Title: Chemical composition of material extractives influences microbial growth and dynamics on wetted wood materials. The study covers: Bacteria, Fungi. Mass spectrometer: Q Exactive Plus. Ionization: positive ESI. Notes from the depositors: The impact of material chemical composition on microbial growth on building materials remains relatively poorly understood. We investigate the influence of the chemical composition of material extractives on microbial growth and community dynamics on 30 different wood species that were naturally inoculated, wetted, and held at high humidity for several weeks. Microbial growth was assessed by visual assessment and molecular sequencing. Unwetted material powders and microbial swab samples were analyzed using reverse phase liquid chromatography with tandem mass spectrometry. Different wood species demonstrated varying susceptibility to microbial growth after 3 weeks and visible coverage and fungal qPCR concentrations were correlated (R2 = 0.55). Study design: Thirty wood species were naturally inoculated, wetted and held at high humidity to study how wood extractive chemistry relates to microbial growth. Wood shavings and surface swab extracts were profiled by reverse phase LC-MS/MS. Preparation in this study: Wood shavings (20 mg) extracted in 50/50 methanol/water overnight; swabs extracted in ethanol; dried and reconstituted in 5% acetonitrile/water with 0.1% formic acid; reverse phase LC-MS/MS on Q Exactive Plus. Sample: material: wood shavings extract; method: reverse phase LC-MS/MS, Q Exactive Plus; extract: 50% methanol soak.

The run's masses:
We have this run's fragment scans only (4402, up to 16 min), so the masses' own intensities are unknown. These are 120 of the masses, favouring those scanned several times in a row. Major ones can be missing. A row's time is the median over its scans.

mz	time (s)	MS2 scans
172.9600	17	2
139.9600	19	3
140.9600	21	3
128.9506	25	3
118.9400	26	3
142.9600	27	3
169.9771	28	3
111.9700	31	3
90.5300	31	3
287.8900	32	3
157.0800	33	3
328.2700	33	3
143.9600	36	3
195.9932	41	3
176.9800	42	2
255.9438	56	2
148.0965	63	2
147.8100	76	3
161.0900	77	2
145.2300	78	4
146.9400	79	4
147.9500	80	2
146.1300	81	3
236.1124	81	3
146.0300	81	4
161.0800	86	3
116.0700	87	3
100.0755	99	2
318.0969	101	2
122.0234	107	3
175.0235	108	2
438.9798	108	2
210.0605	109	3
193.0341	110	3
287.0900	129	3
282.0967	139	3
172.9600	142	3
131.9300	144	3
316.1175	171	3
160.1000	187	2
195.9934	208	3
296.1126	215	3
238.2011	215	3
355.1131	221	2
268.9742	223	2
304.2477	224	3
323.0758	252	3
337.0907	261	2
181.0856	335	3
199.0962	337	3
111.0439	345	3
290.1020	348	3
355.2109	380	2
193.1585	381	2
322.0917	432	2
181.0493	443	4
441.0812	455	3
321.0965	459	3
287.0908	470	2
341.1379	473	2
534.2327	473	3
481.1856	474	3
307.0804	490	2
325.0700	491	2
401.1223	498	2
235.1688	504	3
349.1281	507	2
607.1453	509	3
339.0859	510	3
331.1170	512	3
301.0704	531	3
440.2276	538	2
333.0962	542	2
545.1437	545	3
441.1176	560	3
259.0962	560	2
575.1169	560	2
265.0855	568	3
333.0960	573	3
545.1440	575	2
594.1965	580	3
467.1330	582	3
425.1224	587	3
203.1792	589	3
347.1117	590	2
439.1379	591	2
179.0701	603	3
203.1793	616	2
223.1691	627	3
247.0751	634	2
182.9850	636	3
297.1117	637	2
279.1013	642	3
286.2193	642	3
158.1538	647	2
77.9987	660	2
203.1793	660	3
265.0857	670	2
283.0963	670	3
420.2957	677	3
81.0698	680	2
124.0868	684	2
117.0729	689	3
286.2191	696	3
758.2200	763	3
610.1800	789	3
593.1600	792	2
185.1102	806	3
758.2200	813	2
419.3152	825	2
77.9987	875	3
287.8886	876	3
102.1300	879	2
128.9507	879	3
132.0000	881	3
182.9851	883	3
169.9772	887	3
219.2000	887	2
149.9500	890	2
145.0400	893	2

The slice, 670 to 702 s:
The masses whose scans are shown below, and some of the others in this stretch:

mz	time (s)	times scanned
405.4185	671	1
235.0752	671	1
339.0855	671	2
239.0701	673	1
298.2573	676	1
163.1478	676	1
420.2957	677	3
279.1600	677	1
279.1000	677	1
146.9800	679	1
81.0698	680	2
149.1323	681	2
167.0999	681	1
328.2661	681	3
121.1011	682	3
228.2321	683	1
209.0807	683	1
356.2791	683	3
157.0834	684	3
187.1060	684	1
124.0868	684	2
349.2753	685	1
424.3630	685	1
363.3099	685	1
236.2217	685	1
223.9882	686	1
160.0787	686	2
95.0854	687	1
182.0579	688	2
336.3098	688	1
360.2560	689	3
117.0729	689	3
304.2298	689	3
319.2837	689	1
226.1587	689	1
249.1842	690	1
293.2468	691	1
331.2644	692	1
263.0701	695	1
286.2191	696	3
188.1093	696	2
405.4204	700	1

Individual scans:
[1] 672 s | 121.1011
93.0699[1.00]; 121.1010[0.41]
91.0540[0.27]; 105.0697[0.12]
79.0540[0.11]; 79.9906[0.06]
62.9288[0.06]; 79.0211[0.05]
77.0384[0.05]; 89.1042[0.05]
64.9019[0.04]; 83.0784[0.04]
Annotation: Composition C9H13+; not identified further. (p = 1.00).
Annotated peaks: 77.0384 C6H5+ (loss of C3H8); 79.0540 C6H7+ (loss of C3H6); 91.0540 C7H7+ (loss of C2H6); 93.0699 C7H9+ (loss of C2H4); 105.0697 C8H9+ (loss of CH4); 121.1010 precursor

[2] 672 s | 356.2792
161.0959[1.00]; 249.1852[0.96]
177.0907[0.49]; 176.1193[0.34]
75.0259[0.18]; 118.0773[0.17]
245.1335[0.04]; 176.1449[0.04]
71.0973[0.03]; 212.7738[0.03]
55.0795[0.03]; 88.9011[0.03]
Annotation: [M+NH4]+ of C20H34O4; best candidate, uncertain: 1,4-bis(2-tert-butylperoxypropan-2-yl)benzene, CC(C)(C)OOC(C)(C)c1ccc(C(C)(C)OOC(C)(C)C)cc1. (p = 0.56).
Annotated peaks: 118.0773 C9H10+•; 161.0959 C11H13O+; 176.1193 C12H16O+•; 177.0907 C11H13O2+
Chance of each structure for C20H34O4 [M+NH4]+: 56% 1,4-bis(2-tert-butylperoxypropan-2-yl)benzene, CC(C)(C)OOC(C)(C)c1ccc(C(C)(C)OOC(C)(C)C)cc1; 44% not listed

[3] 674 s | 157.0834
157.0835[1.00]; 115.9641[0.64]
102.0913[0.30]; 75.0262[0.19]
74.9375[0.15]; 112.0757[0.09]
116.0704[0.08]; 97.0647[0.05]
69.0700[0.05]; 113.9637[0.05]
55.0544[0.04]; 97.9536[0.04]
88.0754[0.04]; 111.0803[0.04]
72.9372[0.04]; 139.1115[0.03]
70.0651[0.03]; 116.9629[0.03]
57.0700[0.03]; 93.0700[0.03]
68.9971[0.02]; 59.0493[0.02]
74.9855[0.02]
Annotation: Ion formula probably C6H14NaO3+. This spectrum alone may not be enough to confirm it. Much of the strong signal is not assigned to this ion.

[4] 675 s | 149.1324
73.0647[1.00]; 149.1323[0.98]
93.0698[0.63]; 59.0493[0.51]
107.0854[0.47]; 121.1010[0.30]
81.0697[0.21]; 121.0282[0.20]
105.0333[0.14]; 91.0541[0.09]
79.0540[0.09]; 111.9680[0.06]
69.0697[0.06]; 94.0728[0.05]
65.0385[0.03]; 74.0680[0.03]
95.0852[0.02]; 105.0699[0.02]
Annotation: Composition C11H17+; not identified further.

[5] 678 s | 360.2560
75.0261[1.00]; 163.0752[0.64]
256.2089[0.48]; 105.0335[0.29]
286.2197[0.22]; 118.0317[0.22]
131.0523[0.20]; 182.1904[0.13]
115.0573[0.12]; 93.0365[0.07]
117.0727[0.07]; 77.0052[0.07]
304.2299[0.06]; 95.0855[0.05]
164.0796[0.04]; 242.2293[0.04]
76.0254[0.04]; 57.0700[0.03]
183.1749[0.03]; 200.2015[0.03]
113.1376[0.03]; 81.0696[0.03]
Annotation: Candidate ion formulas, none certain: C19H38NO3S+, score 0.83. If right, neutral C19H37NO3S, [M+H]+. If C19H38NO3S+: peaks explained: 304.2299 C16H34NO2S+, 286.2197 C16H32NOS+, 256.2089 C15H30NS+, 182.1904 C12H24N+, 163.0752 C10H11O2+, 131.0523 C6H11OS+, 118.0317 C4H8NOS+, 117.0727 C6H13S+, 115.0573 C6H11S+, 105.0335 C7H5O+, 95.0855 C7H11+, 93.0365 C3H9OS+, 77.0052 C2H5OS+, 75.0261 C3H7S+.

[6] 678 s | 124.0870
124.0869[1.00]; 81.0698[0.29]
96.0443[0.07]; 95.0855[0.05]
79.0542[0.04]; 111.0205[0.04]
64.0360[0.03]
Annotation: C6H10N3+; most likely C6H9N3 as [M+H]+. No structure assigned.

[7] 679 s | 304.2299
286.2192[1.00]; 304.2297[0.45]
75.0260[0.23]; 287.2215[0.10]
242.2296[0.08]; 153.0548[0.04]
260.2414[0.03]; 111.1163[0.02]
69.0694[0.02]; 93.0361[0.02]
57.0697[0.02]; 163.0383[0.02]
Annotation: Neutral losses: H2O to 286.2192. Candidate ion formulas, none certain: C16H34NO2S+, score 0.47.

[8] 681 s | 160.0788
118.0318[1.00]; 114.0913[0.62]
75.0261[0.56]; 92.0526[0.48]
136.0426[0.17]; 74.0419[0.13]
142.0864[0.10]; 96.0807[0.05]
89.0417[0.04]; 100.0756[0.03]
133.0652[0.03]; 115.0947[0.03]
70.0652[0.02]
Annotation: Ion formula probably C7H14NOS+. (p = 0.57).
Annotated peaks: 75.0261 C3H7S+ (loss of C4H7NO); 92.0526 C3H10NS+ (loss of C4H4O); 96.0807 C6H10N+ (loss of CH4OS); 114.0913 C6H12NO+ (loss of CH2S); 118.0318 C4H8NOS+ (loss of C3H6)

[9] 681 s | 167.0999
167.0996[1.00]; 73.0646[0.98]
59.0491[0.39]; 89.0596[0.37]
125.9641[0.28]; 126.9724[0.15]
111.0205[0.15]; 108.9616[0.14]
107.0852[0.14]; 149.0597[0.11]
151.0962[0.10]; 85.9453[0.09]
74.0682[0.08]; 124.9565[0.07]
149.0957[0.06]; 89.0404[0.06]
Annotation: No confident match or formula.

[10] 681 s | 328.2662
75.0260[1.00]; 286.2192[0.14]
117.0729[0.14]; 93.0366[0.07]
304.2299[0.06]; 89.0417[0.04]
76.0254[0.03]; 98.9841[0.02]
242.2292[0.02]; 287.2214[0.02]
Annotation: Neutral losses: C3H6 to 286.2192. Candidate ion formulas, none certain: C19H38NOS+, score 0.29.

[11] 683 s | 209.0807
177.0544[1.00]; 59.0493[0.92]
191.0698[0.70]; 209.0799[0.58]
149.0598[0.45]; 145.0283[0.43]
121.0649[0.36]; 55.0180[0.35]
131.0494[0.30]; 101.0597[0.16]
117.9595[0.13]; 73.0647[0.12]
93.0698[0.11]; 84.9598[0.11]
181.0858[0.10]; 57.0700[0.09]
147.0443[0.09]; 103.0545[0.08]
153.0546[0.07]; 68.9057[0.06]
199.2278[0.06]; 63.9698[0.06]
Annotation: Composition C11H13O4+; not identified further. (p = 1.00).
Annotated peaks: 55.0180 C3H3O+ (loss of C8H10O3); 57.0700 C4H9+ (loss of C7H4O4); 59.0493 C3H7O+ (loss of C8H6O3); 73.0647 C4H9O+ (loss of C7H4O3); 93.0698 C7H9+ (loss of C4H4O4); 101.0597 C5H9O2+ (loss of C6H4O2); 103.0545 C8H7+ (loss of C3H6O4); 121.0649 C8H9O+ (loss of C3H4O3); 131.0494 C9H7O+ (loss of C2H6O3); 145.0283 C9H5O2+; 147.0443 C9H7O2+ (loss of C2H6O2); 149.0598 C9H9O2+ (loss of C2H4O2); 153.0546 C8H9O3+ (loss of C3H4O); 177.0544 C10H9O3+ (loss of CH4O); 181.0858 C10H13O3+ (loss of CO); 191.0698 C11H11O3+ (loss of H2O); 209.0799 precursor
Chance of each structure for C11H12O4 [M+H]+: 19% Sinapaldehyde, COc1cc(C=CC=O)cc(OC)c1O; 6% Methyl ferulate, COC(=O)C=Cc1ccc(O)c(OC)c1; 75% not listed

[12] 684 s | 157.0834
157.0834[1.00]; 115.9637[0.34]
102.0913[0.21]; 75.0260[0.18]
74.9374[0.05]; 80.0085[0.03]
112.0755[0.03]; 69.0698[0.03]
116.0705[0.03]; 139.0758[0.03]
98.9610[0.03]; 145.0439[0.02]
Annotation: Small ions: 116.0705 C5H10NO2+, 112.0755 C6H10NO+.

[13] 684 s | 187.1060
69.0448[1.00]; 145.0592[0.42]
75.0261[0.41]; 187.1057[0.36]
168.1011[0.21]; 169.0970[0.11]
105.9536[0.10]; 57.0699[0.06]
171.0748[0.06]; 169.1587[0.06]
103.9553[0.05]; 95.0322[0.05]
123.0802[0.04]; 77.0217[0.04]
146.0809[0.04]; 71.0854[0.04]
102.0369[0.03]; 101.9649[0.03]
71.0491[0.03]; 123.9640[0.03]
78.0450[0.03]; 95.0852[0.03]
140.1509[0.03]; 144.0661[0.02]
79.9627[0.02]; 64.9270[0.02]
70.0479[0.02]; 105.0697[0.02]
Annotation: Neutral losses: C3H6 to 145.0592. Small ions: 169.0970 C8H13N2O2+, 69.0448 C3H5N2+, 57.0699 C4H9+.

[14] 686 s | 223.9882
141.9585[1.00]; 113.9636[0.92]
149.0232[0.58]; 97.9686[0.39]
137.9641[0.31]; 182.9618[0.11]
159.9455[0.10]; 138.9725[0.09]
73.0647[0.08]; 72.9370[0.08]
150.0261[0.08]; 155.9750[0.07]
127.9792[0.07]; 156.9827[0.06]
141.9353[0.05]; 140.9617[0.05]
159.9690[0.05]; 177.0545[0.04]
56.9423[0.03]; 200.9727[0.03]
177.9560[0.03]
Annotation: Likely inorganic or metal-containing ion. (p = 0.80)

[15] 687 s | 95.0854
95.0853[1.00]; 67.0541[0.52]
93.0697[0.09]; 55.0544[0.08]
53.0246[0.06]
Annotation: Composition C7H11+; not identified further. (p = 0.99).
Annotated peaks: 55.0544 C4H7+ (loss of C3H4); 67.0541 C5H7+ (loss of C2H4); 95.0853 precursor

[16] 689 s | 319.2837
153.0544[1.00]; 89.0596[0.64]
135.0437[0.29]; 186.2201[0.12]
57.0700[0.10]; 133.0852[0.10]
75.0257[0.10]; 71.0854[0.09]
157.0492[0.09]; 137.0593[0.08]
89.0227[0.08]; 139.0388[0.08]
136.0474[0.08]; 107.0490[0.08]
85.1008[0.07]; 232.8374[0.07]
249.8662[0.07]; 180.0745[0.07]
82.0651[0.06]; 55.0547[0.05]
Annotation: Ion formula probably C18H39O4+.

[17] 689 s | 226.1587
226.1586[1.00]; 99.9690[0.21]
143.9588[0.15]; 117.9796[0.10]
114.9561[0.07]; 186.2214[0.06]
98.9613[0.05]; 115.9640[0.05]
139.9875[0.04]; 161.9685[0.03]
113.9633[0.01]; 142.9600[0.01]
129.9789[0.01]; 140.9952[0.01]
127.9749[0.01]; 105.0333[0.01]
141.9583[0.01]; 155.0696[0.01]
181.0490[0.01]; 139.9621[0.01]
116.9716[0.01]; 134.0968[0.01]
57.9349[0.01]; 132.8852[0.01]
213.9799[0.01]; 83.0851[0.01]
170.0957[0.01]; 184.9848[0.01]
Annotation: Ion formula probably C16H20N+. This spectrum alone may not be enough to confirm it.

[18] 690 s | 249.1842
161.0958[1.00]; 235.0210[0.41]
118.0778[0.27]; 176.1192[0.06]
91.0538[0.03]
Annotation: Composition C16H25O2+; not identified further. May be an in-source fragment. (p = 0.97).
Annotated peaks: 118.0778 C9H10+•; 161.0958 C11H13O+ (loss of C5H12O)

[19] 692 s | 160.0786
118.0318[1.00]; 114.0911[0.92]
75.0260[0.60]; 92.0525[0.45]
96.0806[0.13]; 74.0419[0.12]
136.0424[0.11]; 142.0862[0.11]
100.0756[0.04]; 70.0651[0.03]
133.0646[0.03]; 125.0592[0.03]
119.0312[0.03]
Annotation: Ion formula probably C7H14NOS+. (p = 0.57).
Annotated peaks: 75.0260 C3H7S+ (loss of C4H7NO); 92.0525 C3H10NS+ (loss of C4H4O); 96.0806 C6H10N+ (loss of CH4OS); 114.0911 C6H12NO+ (loss of CH2S); 118.0318 C4H8NOS+ (loss of C3H6)

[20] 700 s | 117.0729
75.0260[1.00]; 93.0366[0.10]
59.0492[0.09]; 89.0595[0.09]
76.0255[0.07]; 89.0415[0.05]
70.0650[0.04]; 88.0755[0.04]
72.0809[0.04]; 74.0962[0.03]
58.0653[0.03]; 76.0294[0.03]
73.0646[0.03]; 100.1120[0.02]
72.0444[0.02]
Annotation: Neutral losses: C3H6 to 75.0260. Candidate ion formulas, none certain: C6H13S+, score 0.19.

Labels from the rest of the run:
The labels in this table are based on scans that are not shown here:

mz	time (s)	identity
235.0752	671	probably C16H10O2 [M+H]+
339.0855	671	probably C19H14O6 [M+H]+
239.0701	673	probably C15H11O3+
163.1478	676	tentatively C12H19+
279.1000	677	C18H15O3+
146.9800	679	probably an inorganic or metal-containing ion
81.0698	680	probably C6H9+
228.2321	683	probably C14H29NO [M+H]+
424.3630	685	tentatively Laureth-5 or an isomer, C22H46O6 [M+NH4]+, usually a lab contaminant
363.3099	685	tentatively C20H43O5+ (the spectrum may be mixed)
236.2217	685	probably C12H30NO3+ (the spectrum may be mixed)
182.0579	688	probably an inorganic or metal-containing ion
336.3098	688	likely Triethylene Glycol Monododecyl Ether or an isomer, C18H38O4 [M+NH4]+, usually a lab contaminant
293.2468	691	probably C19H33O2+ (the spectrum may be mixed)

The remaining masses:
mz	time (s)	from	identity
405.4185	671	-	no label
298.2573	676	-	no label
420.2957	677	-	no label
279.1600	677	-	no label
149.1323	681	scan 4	probably C11H17+
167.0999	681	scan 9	no label
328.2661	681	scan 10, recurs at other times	no label (perhaps background, or a peak's tail)
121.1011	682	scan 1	C9H13+
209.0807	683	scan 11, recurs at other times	C11H13O4+ (perhaps background, or a peak's tail)
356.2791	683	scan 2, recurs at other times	tentatively 1,4-bis(2-tert-butylperoxypropan-2-yl)benzene, C20H34O4 [M+NH4]+, usually a lab contaminant (perhaps background, or a peak's tail)
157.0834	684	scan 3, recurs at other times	tentatively C6H14NaO3+ (the spectrum may be mixed) (perhaps background, or a peak's tail)
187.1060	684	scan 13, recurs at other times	no label (perhaps background, or a peak's tail)
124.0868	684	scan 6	probably C6H9N3 [M+H]+
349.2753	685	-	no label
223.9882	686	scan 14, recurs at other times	probably an inorganic or metal-containing ion (perhaps background, or a peak's tail)
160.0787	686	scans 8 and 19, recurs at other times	tentatively C7H14NOS+ (perhaps background, or a peak's tail)
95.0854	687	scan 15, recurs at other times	C7H11+ (perhaps background, or a peak's tail)
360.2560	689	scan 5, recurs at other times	no label (perhaps background, or a peak's tail)
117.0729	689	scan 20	no label
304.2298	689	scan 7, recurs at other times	no label (perhaps background, or a peak's tail)
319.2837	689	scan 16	tentatively C18H39O4+
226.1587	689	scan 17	tentatively C16H20N+
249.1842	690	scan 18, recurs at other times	C16H25O2+ (perhaps background, or a peak's tail)
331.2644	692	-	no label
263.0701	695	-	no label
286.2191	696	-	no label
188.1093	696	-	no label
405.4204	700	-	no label